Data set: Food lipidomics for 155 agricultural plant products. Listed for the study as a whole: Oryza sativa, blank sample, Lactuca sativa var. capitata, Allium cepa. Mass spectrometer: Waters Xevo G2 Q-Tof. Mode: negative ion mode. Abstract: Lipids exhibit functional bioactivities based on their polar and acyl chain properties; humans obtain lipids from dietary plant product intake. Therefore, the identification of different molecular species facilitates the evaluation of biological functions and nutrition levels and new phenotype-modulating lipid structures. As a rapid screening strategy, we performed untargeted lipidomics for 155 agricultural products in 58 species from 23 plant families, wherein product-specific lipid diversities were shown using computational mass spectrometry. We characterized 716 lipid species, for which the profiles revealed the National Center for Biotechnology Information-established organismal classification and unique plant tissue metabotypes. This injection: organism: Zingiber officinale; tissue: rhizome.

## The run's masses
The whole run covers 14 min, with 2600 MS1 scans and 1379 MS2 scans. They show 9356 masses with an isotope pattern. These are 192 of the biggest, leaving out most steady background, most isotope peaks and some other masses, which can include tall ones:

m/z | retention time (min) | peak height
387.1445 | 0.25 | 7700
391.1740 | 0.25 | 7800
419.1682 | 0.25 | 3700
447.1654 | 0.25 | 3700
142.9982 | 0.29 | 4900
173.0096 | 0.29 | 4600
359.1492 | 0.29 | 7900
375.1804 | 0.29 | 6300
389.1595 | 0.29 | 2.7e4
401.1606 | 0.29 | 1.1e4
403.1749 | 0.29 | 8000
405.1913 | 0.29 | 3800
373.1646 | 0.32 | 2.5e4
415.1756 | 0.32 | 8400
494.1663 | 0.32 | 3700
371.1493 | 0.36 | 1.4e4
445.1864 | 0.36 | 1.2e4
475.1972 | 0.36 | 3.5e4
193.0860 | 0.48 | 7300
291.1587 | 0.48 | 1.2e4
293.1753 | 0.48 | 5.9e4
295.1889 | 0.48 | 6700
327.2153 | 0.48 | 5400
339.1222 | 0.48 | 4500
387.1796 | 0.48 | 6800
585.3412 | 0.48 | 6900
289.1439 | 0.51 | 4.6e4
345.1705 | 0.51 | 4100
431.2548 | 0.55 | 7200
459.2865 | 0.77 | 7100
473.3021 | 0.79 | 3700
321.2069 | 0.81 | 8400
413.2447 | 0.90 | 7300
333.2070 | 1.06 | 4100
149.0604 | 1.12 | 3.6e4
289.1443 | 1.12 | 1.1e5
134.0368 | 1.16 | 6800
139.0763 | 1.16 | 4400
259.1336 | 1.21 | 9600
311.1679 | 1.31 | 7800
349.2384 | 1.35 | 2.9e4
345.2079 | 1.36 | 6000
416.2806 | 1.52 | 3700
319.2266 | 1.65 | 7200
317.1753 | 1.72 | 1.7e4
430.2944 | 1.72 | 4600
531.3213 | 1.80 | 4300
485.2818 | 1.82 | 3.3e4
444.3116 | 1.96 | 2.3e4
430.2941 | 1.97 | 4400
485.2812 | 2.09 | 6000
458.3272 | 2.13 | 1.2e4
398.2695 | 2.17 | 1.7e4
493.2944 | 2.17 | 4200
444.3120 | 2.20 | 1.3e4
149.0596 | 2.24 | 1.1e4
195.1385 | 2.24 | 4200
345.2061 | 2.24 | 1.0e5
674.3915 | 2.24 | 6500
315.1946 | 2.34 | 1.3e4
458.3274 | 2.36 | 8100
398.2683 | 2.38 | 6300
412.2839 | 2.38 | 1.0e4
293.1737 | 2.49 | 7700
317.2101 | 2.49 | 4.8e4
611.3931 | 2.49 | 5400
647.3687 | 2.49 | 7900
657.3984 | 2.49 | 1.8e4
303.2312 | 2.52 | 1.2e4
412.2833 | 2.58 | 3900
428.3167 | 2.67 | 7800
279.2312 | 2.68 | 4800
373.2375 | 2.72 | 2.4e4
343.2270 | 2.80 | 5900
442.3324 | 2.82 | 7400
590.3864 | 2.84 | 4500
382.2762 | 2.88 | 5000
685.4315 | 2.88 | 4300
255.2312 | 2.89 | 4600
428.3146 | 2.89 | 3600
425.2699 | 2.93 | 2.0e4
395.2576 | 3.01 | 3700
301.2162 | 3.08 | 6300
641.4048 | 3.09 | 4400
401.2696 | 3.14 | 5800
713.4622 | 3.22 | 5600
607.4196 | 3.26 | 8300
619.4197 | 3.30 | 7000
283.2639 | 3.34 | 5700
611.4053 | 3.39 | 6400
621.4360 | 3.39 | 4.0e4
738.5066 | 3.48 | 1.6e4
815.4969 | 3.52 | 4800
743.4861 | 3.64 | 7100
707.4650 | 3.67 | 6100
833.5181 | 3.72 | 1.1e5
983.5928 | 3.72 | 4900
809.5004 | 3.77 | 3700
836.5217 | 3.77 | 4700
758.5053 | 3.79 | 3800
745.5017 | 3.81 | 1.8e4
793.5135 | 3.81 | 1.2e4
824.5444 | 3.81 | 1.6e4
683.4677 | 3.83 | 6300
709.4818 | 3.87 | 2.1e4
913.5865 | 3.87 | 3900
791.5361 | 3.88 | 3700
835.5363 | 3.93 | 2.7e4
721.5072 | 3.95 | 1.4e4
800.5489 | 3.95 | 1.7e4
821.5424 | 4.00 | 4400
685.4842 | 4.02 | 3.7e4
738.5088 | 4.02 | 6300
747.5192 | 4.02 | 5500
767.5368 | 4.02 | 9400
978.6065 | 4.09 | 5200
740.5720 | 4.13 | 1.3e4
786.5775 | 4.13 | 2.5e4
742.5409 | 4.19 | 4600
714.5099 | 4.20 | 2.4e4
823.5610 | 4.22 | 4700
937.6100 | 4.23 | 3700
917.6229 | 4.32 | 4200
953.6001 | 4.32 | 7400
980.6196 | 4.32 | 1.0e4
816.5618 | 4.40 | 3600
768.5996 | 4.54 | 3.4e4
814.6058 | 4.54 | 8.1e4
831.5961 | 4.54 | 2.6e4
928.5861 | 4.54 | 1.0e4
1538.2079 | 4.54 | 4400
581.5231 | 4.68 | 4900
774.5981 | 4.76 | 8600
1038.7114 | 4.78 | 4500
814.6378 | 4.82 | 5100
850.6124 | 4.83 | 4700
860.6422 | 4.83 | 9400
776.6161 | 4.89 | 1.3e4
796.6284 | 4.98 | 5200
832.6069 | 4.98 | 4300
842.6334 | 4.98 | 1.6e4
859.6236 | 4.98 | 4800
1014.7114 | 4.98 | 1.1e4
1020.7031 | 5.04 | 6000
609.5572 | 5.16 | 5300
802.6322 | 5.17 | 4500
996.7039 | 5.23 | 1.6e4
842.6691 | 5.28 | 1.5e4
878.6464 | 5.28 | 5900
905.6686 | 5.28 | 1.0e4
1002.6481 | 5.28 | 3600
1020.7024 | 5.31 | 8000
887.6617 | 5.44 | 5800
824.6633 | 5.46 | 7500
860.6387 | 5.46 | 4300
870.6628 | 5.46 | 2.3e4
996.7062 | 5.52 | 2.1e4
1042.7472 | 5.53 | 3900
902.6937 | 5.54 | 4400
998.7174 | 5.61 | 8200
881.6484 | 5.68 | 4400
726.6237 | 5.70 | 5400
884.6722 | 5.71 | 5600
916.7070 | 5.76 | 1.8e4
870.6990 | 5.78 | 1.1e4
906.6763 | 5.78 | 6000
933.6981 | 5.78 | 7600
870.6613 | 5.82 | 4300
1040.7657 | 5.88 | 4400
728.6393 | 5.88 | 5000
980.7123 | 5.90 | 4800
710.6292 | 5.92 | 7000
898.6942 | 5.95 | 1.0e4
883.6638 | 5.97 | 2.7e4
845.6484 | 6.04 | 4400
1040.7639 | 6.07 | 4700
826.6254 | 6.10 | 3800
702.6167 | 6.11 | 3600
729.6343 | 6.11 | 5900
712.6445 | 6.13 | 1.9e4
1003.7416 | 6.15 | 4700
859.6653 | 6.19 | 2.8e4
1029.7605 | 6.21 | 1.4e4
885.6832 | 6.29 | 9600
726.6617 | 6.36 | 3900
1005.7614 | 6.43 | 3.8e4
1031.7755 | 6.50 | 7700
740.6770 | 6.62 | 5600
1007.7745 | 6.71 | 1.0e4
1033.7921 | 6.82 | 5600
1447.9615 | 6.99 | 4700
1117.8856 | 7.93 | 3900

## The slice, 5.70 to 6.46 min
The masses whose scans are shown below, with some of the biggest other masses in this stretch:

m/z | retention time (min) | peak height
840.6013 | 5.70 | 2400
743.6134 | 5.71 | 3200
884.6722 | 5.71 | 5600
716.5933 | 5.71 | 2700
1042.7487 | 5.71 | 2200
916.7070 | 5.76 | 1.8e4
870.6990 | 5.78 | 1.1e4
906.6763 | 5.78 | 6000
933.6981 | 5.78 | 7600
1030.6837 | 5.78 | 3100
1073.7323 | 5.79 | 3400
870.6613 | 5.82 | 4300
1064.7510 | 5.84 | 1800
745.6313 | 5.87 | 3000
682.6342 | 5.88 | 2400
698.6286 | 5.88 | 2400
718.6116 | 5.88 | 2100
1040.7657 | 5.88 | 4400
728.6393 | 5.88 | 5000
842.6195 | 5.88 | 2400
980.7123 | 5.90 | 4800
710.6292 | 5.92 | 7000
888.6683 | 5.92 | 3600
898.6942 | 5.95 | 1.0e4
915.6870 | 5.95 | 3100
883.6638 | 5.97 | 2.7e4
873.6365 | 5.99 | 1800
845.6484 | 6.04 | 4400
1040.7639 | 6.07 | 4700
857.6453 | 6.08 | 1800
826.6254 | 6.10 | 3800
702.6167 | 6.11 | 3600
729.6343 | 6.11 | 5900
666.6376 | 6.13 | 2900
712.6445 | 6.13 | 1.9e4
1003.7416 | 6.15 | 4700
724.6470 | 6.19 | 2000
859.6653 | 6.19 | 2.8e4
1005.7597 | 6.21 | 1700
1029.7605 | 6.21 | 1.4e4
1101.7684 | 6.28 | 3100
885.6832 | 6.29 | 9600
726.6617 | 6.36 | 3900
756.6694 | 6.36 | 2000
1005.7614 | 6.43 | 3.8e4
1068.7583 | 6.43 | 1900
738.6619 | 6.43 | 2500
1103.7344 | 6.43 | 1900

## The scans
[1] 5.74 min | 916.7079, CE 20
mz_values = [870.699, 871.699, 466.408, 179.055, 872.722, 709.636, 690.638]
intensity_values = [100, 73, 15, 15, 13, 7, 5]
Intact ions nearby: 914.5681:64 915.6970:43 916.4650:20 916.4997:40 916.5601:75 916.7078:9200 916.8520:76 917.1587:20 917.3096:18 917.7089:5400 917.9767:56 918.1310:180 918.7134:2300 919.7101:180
The ion is C51H98NO12-.
Assigned peaks:
179.055: C6H11O6-
466.408: C32H52NO-
690.638: C44H84NO4-
709.636: C44H85O6-
870.699: C50H96NO10- loss of CH2O2
872.722: C50H98NO10- loss of CO2

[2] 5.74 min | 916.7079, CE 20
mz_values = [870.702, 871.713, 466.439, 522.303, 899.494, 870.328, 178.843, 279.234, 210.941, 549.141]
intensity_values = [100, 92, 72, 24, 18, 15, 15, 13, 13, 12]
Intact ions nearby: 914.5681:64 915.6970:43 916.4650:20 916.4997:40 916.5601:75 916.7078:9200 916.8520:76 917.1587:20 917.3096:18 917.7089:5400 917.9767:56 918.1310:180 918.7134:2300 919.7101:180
The ion is C51H98NO12-.
Assigned peaks:
279.234: C18H31O2-
466.439: C33H56N-
870.702: C50H96NO10- loss of CH2O2

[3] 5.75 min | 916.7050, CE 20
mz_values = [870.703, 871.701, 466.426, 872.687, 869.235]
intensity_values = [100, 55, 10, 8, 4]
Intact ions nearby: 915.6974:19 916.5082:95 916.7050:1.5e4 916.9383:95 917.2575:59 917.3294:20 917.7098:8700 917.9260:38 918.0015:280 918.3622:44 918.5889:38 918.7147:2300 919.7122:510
The ion is C51H98NO12-.
Assigned peaks:
466.426: C29H56NO3-
870.703: C50H96NO10- loss of CH2O2
872.687: C49H94NO11- loss of C2H4O

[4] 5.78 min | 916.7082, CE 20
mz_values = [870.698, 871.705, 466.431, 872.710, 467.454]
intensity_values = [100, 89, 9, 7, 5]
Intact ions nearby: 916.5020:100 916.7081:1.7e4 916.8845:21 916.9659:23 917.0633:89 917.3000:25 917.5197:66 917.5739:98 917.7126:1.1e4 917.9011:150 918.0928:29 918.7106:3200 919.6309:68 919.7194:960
C50H97NO10, [M+HCOO]-: HexCer 44:1;O4 or an isomer (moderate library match). Sum composition; the individual chains are not resolved.
Assigned peaks:
870.698: C50H96NO10- loss of CH2O2

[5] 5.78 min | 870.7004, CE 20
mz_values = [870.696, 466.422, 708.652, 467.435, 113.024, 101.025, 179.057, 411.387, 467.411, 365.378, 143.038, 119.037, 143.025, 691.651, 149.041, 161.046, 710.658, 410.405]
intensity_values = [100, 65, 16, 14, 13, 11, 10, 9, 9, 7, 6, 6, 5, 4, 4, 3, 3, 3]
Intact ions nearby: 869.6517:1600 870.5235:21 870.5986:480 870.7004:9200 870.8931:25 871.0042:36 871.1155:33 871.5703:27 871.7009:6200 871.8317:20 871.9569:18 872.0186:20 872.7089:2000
Appears at about the same time as scan 4, and the two masses fit one molecule, C50H97NO10, as [M+HCOO]- there and [M-H]- here. Tentatively the lipid HexCer 44:1;O4 (C50H97NO10, [M-H]-).
Assigned peaks:
101.025: C4H5O3-
113.024: C5H5O3-
161.046: C6H9O5-
179.057: C6H11O6-
365.378: C25H49O-
410.405: C26H52NO2-
466.422: C29H56NO3-
467.411: C29H55O4-
708.652: C44H86NO5- loss of C6H10O5
870.696: C50H96NO10- precursor

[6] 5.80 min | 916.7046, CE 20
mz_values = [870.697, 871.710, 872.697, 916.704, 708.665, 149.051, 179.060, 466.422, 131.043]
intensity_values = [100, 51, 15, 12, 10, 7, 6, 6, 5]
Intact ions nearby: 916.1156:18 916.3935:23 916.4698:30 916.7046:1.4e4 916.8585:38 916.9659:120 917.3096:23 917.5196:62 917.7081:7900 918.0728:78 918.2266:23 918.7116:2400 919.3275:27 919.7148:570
The ion is C51H98NO12-. Class: Sphingolipids.
Assigned peaks:
466.422: C29H56NO3-
708.665: C48H86NO2-
870.697: C50H96NO10- loss of CH2O2
916.704: C51H98NO12- precursor

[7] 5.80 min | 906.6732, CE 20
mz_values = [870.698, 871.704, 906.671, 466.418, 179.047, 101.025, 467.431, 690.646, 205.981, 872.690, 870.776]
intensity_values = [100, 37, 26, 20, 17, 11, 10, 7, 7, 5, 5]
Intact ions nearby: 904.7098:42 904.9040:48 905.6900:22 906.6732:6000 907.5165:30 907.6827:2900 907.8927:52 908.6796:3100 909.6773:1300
Elutes with scan 4, and the two masses fit one molecule, C50H97NO10, as [M+HCOO]- there and [M+Cl]- here. Tentatively the lipid HexCer 44:1;O4 (C50H97NO10, [M+Cl]-). Another ion of the same compound would help confirm this.
Assigned peaks:
101.025: C4H5O3-
179.047: C7H12ClO3-
466.418: C30H57ClN-
870.698: C50H96NO10- loss of HCl
906.671: C50H97ClNO10- precursor

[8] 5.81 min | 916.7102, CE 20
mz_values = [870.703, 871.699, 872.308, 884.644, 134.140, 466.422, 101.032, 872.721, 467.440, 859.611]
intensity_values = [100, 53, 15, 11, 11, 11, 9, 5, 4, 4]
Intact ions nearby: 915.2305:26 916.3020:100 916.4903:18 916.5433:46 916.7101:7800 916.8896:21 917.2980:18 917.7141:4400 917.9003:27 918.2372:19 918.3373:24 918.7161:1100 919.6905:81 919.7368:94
[M+HCOO]- of C50H97NO10. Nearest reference: HexCer 44:1;O4; the fit is partial. Only the total of carbons and double bonds is known.
Assigned peaks:
466.422: C29H56NO3-
870.703: C50H96NO10- loss of CH2O2
872.721: C50H98NO10- loss of CO2

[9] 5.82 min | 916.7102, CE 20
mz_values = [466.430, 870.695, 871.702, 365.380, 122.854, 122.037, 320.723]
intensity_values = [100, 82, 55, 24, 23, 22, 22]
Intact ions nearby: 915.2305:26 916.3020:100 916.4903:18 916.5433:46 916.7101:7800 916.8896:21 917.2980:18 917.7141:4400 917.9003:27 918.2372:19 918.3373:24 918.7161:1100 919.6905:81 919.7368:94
The ion is C51H98NO12-.
Assigned peaks:
365.380: C25H49O-
466.430: C29H56NO3-
870.695: C50H96NO10- loss of CH2O2

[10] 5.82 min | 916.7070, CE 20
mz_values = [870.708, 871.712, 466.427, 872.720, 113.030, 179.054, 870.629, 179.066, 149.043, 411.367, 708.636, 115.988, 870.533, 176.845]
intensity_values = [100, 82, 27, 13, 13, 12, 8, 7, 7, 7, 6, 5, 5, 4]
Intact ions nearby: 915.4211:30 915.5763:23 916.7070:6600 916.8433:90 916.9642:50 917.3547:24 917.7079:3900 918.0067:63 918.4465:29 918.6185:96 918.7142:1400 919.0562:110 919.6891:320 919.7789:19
The ion is C51H98NO12-.
Assigned peaks:
179.054: C6H11O6-
411.367: C29H47O-
466.427: C29H56NO3-
870.708: C50H96NO10- loss of CH2O2
872.720: C50H98NO10- loss of CO2

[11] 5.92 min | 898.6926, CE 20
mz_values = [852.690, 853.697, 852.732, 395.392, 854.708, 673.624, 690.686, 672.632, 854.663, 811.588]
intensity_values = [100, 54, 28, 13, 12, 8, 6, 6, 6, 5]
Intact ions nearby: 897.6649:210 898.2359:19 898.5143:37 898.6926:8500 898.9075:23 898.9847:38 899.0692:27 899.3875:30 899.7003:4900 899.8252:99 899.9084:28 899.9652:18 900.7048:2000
Tentative composition C51H97NO9P-.

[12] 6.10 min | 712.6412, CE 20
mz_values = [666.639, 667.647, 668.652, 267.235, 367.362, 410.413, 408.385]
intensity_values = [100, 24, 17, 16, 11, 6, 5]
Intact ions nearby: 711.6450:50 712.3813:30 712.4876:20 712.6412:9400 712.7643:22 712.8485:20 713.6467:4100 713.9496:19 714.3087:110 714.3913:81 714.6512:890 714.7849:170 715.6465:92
The ion is C43H86NO6-.
Assigned peaks:
267.235: C17H31O2-
367.362: C24H47O2-
408.385: C26H50NO2-
666.639: C42H84NO4- loss of CH2O2
668.652: C42H86NO4- loss of CO2

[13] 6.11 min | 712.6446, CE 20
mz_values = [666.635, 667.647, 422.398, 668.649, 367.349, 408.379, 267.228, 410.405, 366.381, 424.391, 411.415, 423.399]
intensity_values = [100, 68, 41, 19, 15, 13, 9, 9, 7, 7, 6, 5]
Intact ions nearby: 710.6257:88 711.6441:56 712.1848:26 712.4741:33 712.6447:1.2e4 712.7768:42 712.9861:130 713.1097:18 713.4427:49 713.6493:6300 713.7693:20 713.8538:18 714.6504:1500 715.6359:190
The ion is C43H86NO6-.
Assigned peaks:
410.405: C26H52NO2-
422.398: C27H52NO2-
666.635: C42H84NO4- loss of CH2O2

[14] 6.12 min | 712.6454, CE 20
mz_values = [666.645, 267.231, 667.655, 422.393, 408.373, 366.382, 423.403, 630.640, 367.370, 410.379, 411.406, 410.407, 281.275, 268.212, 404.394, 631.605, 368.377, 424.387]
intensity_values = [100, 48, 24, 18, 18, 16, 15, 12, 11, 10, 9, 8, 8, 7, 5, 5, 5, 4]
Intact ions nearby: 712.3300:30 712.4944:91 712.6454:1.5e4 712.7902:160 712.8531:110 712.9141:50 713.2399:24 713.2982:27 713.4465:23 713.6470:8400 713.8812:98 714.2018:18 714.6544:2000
The ion is C43H86NO6-.
Assigned peaks:
267.231: C17H31O2-
631.605: C42H79O3-
666.645: C42H84NO4- loss of CH2O2

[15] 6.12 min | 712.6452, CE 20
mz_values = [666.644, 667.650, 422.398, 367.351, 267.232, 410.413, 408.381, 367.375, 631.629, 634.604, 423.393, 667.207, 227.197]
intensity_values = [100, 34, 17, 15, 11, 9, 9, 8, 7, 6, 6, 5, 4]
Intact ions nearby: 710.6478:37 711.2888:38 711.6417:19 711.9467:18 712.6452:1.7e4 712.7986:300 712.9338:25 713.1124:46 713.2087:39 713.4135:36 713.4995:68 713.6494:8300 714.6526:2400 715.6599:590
The ion is C43H86NO6-. Class: Sphingolipids.
Assigned peaks:
267.232: C17H31O2-
408.381: C26H50NO2-
422.398: C27H52NO2-
666.644: C42H84NO4- loss of CH2O2

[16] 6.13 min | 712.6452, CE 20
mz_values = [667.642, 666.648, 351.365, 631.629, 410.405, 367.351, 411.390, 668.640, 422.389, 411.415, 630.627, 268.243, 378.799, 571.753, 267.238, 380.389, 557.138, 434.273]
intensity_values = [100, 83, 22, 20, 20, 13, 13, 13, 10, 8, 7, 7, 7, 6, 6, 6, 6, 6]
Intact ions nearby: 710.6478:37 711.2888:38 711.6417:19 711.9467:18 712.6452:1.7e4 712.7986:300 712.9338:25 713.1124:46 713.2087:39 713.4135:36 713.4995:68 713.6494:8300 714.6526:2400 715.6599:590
The ion is C43H86NO6-.
Assigned peaks:
351.365: C24H47O-
380.389: C25H50NO-
410.405: C26H52NO2-
666.648: C42H84NO4- loss of CH2O2

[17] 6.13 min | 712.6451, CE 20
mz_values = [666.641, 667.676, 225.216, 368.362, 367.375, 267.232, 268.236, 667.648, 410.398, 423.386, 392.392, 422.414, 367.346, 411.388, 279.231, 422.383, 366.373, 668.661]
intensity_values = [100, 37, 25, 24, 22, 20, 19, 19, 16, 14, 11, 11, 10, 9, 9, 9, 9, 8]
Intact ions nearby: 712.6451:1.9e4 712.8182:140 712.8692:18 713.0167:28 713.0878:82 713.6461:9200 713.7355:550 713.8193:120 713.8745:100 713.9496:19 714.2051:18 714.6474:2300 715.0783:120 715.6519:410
The ion is C43H86NO6-. Class: Sphingolipids.
Assigned peaks:
267.232: C17H31O2-
279.231: C18H31O2-
366.373: C24H48NO-
392.392: C26H50NO-
410.398: C26H52NO2-
411.388: C26H51O3-
423.386: C27H51O3-
666.641: C42H84NO4- loss of CH2O2
668.661: C42H86NO4- loss of CO2

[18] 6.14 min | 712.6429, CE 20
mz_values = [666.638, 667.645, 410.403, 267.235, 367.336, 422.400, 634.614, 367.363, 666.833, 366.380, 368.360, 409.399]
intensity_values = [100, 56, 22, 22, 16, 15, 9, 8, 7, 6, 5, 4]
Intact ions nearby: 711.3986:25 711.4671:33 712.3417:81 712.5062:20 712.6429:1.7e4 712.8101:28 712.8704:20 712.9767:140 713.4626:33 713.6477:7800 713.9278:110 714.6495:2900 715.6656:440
The ion is C43H86NO6-.
Assigned peaks:
267.235: C17H31O2-
367.336: C27H43-
410.403: C26H52NO2-
422.400: C27H52NO2-
634.614: C41H80NO3- loss of C2H6O3
666.638: C42H84NO4- loss of CH2O2

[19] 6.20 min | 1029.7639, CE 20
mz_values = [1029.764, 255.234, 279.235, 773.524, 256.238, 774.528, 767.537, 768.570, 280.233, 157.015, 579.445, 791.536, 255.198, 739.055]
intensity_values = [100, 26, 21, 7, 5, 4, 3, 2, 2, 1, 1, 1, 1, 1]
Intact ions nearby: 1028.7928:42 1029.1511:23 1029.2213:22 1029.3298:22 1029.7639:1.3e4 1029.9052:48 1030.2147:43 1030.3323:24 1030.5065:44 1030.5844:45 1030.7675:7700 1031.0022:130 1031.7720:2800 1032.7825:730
Tentative composition C61H105O12-. A better scan would help confirm this.
Assigned peaks:
157.015: C6H5O5-
255.198: C15H27O3-
255.234: C16H31O2-
279.235: C18H31O2-
767.537: C43H75O11-
773.524: C45H73O10-
791.536: C45H75O11-
1029.764: C61H105O12- precursor

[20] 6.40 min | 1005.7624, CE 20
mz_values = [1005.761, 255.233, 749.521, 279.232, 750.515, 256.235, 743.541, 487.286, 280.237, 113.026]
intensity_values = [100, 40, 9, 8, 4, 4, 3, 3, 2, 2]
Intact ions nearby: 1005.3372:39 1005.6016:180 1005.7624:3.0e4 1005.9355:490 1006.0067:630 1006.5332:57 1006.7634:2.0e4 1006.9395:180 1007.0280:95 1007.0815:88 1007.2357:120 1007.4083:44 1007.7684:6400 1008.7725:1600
Tentative composition C59H105O12-.
Assigned peaks:
255.233: C16H31O2-
279.232: C18H31O2-
743.541: C45H75O8-
749.521: C43H73O10-
1005.761: C59H105O12- precursor

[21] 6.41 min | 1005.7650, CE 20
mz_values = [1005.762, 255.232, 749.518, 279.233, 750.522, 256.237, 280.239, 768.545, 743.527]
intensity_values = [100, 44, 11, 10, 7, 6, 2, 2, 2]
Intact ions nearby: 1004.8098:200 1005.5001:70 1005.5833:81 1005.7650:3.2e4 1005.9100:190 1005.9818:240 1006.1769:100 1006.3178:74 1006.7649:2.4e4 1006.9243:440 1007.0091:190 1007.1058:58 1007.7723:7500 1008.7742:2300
Tentative composition C59H105O12-.
Assigned peaks:
255.232: C16H31O2-
279.233: C18H31O2-
743.527: C41H75O11-
749.518: C43H73O10-
1005.762: C59H105O12- precursor

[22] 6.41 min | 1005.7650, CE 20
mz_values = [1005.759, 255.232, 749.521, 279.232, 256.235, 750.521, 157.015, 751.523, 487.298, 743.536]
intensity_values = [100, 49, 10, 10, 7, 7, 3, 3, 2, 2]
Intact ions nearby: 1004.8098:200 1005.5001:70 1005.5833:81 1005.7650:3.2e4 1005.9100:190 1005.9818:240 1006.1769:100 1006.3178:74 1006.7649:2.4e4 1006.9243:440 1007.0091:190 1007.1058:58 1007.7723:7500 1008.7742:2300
Tentative composition C59H105O12-.
Assigned peaks:
157.015: C6H5O5-
255.232: C16H31O2-
279.232: C18H31O2-
487.298: C36H39O-
743.536: C41H75O11-
749.521: C43H73O10-
1005.759: C59H105O12- precursor

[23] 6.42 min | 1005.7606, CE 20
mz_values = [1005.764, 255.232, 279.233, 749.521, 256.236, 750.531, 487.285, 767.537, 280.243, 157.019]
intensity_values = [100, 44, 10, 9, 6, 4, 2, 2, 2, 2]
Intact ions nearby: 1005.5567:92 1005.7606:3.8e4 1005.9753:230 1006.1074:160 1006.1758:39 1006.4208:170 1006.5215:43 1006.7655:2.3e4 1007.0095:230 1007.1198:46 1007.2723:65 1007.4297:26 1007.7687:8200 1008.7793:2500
Tentative composition C59H105O12-.
Assigned peaks:
255.232: C16H31O2-
279.233: C18H31O2-
487.285: C32H39O4-
749.521: C43H73O10-
767.537: C43H75O11-
1005.764: C59H105O12- precursor

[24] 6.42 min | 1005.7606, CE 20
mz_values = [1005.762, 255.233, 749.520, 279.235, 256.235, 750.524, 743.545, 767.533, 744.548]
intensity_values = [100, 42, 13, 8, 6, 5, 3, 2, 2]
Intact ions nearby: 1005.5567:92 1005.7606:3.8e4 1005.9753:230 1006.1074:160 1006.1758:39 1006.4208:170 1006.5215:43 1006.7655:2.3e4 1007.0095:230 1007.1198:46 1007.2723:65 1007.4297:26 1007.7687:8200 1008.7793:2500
Tentative composition C59H105O12-.
Assigned peaks:
255.233: C16H31O2-
279.235: C18H31O2-
743.545: C45H75O8-
749.520: C43H73O10-
767.533: C43H75O11-
1005.762: C59H105O12- precursor

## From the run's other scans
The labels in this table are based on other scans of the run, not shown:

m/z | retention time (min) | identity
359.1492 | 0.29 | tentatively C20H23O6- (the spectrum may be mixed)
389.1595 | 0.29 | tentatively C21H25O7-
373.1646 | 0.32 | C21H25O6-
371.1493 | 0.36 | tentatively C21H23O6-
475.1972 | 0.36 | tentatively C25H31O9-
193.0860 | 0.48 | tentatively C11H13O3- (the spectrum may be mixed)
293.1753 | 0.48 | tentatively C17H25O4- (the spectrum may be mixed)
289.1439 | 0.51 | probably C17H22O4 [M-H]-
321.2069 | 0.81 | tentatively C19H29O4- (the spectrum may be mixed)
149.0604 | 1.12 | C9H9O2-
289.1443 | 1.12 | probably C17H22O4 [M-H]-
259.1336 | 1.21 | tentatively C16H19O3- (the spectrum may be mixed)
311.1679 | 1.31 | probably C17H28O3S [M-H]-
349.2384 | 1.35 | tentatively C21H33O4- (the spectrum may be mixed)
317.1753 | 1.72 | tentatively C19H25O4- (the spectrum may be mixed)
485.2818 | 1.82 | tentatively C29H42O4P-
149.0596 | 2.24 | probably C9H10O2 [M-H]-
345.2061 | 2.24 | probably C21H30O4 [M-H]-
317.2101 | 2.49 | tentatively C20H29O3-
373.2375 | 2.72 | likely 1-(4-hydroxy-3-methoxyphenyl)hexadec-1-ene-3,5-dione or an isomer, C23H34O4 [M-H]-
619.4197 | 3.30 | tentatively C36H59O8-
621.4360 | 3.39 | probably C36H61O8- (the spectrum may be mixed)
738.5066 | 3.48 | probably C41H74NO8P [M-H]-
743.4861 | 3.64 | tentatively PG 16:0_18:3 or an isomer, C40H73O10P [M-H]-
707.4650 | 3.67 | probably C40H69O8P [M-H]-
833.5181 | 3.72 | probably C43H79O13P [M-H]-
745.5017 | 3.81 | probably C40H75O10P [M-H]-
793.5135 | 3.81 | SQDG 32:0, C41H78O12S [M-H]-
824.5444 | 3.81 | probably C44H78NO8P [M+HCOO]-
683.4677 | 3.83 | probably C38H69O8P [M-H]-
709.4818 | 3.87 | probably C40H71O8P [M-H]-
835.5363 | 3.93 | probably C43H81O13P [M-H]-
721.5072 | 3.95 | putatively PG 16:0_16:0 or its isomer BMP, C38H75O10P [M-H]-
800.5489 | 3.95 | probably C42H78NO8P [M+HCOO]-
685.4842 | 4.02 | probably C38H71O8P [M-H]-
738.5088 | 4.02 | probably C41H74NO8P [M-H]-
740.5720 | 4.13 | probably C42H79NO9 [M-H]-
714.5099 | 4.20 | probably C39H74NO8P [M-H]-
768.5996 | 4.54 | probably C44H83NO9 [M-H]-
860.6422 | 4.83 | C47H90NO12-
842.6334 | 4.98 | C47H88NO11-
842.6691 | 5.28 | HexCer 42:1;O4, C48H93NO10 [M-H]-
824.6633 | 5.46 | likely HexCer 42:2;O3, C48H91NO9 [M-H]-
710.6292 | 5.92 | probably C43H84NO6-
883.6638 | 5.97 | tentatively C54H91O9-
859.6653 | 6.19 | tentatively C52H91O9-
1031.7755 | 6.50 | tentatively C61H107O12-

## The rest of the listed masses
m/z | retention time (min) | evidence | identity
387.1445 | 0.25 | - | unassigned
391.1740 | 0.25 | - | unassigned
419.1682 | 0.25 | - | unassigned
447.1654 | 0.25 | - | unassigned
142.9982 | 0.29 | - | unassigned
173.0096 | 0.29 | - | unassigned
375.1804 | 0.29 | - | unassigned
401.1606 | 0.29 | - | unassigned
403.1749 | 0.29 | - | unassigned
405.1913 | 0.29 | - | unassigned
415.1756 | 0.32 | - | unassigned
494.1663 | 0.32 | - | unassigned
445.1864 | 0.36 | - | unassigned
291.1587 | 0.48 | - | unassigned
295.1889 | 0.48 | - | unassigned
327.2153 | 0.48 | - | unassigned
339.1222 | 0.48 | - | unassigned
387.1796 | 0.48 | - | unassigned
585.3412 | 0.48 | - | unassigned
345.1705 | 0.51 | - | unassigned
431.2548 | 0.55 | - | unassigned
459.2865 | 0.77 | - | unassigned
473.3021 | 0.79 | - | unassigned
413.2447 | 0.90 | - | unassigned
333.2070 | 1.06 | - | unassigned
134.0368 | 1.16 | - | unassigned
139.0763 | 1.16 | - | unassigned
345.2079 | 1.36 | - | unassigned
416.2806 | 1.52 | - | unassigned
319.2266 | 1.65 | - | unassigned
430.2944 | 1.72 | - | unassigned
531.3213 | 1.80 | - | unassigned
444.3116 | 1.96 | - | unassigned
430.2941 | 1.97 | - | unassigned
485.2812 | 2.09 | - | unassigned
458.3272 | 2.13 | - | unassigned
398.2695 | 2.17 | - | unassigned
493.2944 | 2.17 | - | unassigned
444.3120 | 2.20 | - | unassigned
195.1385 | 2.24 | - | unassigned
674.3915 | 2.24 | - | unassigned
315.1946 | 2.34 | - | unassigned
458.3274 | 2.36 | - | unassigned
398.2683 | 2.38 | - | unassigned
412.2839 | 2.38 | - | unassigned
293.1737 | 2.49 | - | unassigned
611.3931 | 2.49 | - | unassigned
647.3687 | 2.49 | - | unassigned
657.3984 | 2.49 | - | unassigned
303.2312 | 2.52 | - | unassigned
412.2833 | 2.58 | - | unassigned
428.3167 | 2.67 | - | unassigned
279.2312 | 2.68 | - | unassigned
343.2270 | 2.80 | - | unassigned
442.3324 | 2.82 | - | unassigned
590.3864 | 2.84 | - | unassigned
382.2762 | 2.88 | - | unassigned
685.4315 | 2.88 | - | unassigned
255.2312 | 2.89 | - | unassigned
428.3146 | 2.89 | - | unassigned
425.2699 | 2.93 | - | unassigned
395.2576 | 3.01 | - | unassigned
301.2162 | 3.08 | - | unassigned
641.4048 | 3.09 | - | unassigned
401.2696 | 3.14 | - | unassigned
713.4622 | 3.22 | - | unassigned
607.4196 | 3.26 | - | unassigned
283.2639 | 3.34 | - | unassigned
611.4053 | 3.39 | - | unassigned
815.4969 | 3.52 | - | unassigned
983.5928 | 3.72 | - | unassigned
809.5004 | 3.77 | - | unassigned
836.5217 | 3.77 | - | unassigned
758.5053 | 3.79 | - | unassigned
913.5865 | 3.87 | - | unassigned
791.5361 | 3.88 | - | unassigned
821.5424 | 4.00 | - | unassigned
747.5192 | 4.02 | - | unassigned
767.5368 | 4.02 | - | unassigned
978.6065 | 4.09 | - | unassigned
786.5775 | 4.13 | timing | probably [M+HCOO]- of the molecule that gives 740.5720 (C42H79NO9)
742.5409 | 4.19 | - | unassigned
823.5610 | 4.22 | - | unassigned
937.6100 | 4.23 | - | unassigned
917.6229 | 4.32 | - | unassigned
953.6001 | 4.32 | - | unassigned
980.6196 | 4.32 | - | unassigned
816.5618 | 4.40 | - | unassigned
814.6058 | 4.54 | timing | probably [M+HCOO]- of the molecule that gives 768.5996 (C44H83NO9)
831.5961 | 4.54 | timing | probably [M+NO3]- of the molecule that gives 768.5996 (C44H83NO9)
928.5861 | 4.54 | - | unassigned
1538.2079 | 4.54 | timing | probably [2M-H]- of the molecule that gives 768.5996 (C44H83NO9)
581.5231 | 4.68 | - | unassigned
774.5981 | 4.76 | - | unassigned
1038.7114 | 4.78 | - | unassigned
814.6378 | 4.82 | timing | probably [M-H]- of the molecule that gives 860.6422 (C46H89NO10)
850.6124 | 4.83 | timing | probably [M+Cl]- of the molecule that gives 860.6422 (C46H89NO10)
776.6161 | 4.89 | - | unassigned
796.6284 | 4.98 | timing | probably [M-H]- of the molecule that gives 842.6334 (C46H87NO9)
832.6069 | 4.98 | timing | probably [M+Cl]- of the molecule that gives 842.6334 (C46H87NO9)
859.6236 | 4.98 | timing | probably [M+NO3]- of the molecule that gives 842.6334 (C46H87NO9)
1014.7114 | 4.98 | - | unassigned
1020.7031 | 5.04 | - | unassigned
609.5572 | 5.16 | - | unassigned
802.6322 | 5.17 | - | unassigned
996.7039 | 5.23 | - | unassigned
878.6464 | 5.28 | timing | probably [M+Cl]- of the molecule that gives 842.6691 (HexCer 42:1;O4)
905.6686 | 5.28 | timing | probably [M+NO3]- of the molecule that gives 842.6691 (HexCer 42:1;O4)
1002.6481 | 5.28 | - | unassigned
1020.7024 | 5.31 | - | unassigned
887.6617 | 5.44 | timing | probably [M+NO3]- of the molecule that gives 824.6633 (likely HexCer 42:2;O3)
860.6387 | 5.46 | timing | probably [M+Cl]- of the molecule that gives 824.6633 (likely HexCer 42:2;O3)
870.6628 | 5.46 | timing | probably [M+HCOO]- of the molecule that gives 824.6633 (likely HexCer 42:2;O3)
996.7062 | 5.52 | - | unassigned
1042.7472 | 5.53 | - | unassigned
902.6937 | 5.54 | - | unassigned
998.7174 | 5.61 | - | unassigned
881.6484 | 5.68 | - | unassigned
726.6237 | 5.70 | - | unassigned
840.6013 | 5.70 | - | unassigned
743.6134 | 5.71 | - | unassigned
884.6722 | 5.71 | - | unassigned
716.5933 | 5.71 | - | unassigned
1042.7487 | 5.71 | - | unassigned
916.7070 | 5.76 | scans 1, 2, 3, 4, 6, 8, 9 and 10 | tentatively HexCer 44:1;O4 or an isomer, C50H97NO10 [M+HCOO]-
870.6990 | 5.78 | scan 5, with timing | probably [M-H]- of the molecule that gives 916.7070 (tentatively HexCer 44:1;O4 or an isomer)
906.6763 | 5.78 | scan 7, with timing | probably [M+Cl]- of the molecule that gives 916.7070 (tentatively HexCer 44:1;O4 or an isomer)
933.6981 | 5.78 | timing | probably [M+NO3]- of the molecule that gives 916.7070 (tentatively HexCer 44:1;O4 or an isomer)
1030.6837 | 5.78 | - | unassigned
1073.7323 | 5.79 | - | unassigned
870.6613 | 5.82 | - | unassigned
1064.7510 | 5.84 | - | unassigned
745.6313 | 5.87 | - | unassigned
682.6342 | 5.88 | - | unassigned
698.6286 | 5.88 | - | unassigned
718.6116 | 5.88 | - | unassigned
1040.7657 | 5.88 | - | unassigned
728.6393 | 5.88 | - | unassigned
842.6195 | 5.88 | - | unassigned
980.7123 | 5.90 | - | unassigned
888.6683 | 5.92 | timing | probably [M+Cl]- of the molecule that gives 898.6942 (tentatively C50H96NO7P)
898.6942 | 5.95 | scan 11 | tentatively C51H97NO9P-, which with 888.6683 and 915.6870 fits [M+HCOO]- of C50H96NO7P
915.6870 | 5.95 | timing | probably [M+NO3]- of the molecule that gives 898.6942 (tentatively C50H96NO7P)
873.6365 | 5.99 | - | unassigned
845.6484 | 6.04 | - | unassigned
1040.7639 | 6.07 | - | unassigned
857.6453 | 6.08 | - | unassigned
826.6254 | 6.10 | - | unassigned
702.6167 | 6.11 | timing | probably [M+Cl]- of the molecule that gives 712.6445 (C42H85NO4)
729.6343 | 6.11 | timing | probably [M+NO3]- of the molecule that gives 712.6445 (C42H85NO4)
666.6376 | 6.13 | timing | probably [M-H]- of the molecule that gives 712.6445 (C42H85NO4)
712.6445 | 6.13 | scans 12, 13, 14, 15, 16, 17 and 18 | C43H86NO6-, which with 666.6376, 702.6167 and 729.6343 fits [M+HCOO]- of C42H85NO4
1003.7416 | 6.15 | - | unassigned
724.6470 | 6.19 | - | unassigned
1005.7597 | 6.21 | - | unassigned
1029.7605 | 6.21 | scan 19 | tentatively C61H105O12-
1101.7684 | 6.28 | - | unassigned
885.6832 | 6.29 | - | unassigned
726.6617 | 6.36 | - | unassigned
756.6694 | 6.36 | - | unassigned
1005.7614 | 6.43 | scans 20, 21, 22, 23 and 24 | tentatively C59H105O12-
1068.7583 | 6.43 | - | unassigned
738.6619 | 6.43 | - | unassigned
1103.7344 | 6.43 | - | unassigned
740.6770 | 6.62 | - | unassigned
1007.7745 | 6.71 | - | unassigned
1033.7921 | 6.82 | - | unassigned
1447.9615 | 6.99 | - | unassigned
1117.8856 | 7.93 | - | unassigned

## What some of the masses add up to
- At 4.13 min, 2 masses probably come from one molecule, C42H79NO9: 740.5720 [M-H]- and 786.5775 [M+HCOO]-.
- At 4.54 min, 4 masses probably come from one molecule, C44H83NO9: 768.5996 [M-H]-, 814.6058 [M+HCOO]-, 831.5961 [M+NO3]- and 1538.2079 [2M-H]-.
- At 4.83 min, 3 masses probably come from one molecule, C46H89NO10: 860.6422 [M+HCOO]-, 814.6378 [M-H]- and 850.6124 [M+Cl]-.
- At 4.98 min, 4 masses probably come from one molecule, C46H87NO9: 842.6334 [M+HCOO]-, 796.6284 [M-H]-, 832.6069 [M+Cl]- and 859.6236 [M+NO3]-.
- At 5.28 min, 3 masses probably come from one molecule, HexCer 42:1;O4 (C48H93NO10): 842.6691 [M-H]-, 878.6464 [M+Cl]- and 905.6686 [M+NO3]-.
- At 5.46 min, 4 masses probably come from one molecule, likely HexCer 42:2;O3 (C48H91NO9): 824.6633 [M-H]-, 870.6628 [M+HCOO]-, 860.6387 [M+Cl]- and 887.6617 [M+NO3]-.
- At 5.76 min, 4 masses probably come from one molecule, tentatively HexCer 44:1;O4 or an isomer (C50H97NO10): 916.7070 [M+HCOO]-, 870.6990 [M-H]-, 906.6763 [M+Cl]- and 933.6981 [M+NO3]-.
- At 5.95 min, 3 masses probably come from one molecule, C50H96NO7P: 898.6942 [M+HCOO]-, 888.6683 [M+Cl]- and 915.6870 [M+NO3]-.
- At 6.13 min, 4 masses probably come from one molecule, C42H85NO4: 712.6445 [M+HCOO]-, 666.6376 [M-H]-, 702.6167 [M+Cl]- and 729.6343 [M+NO3]-.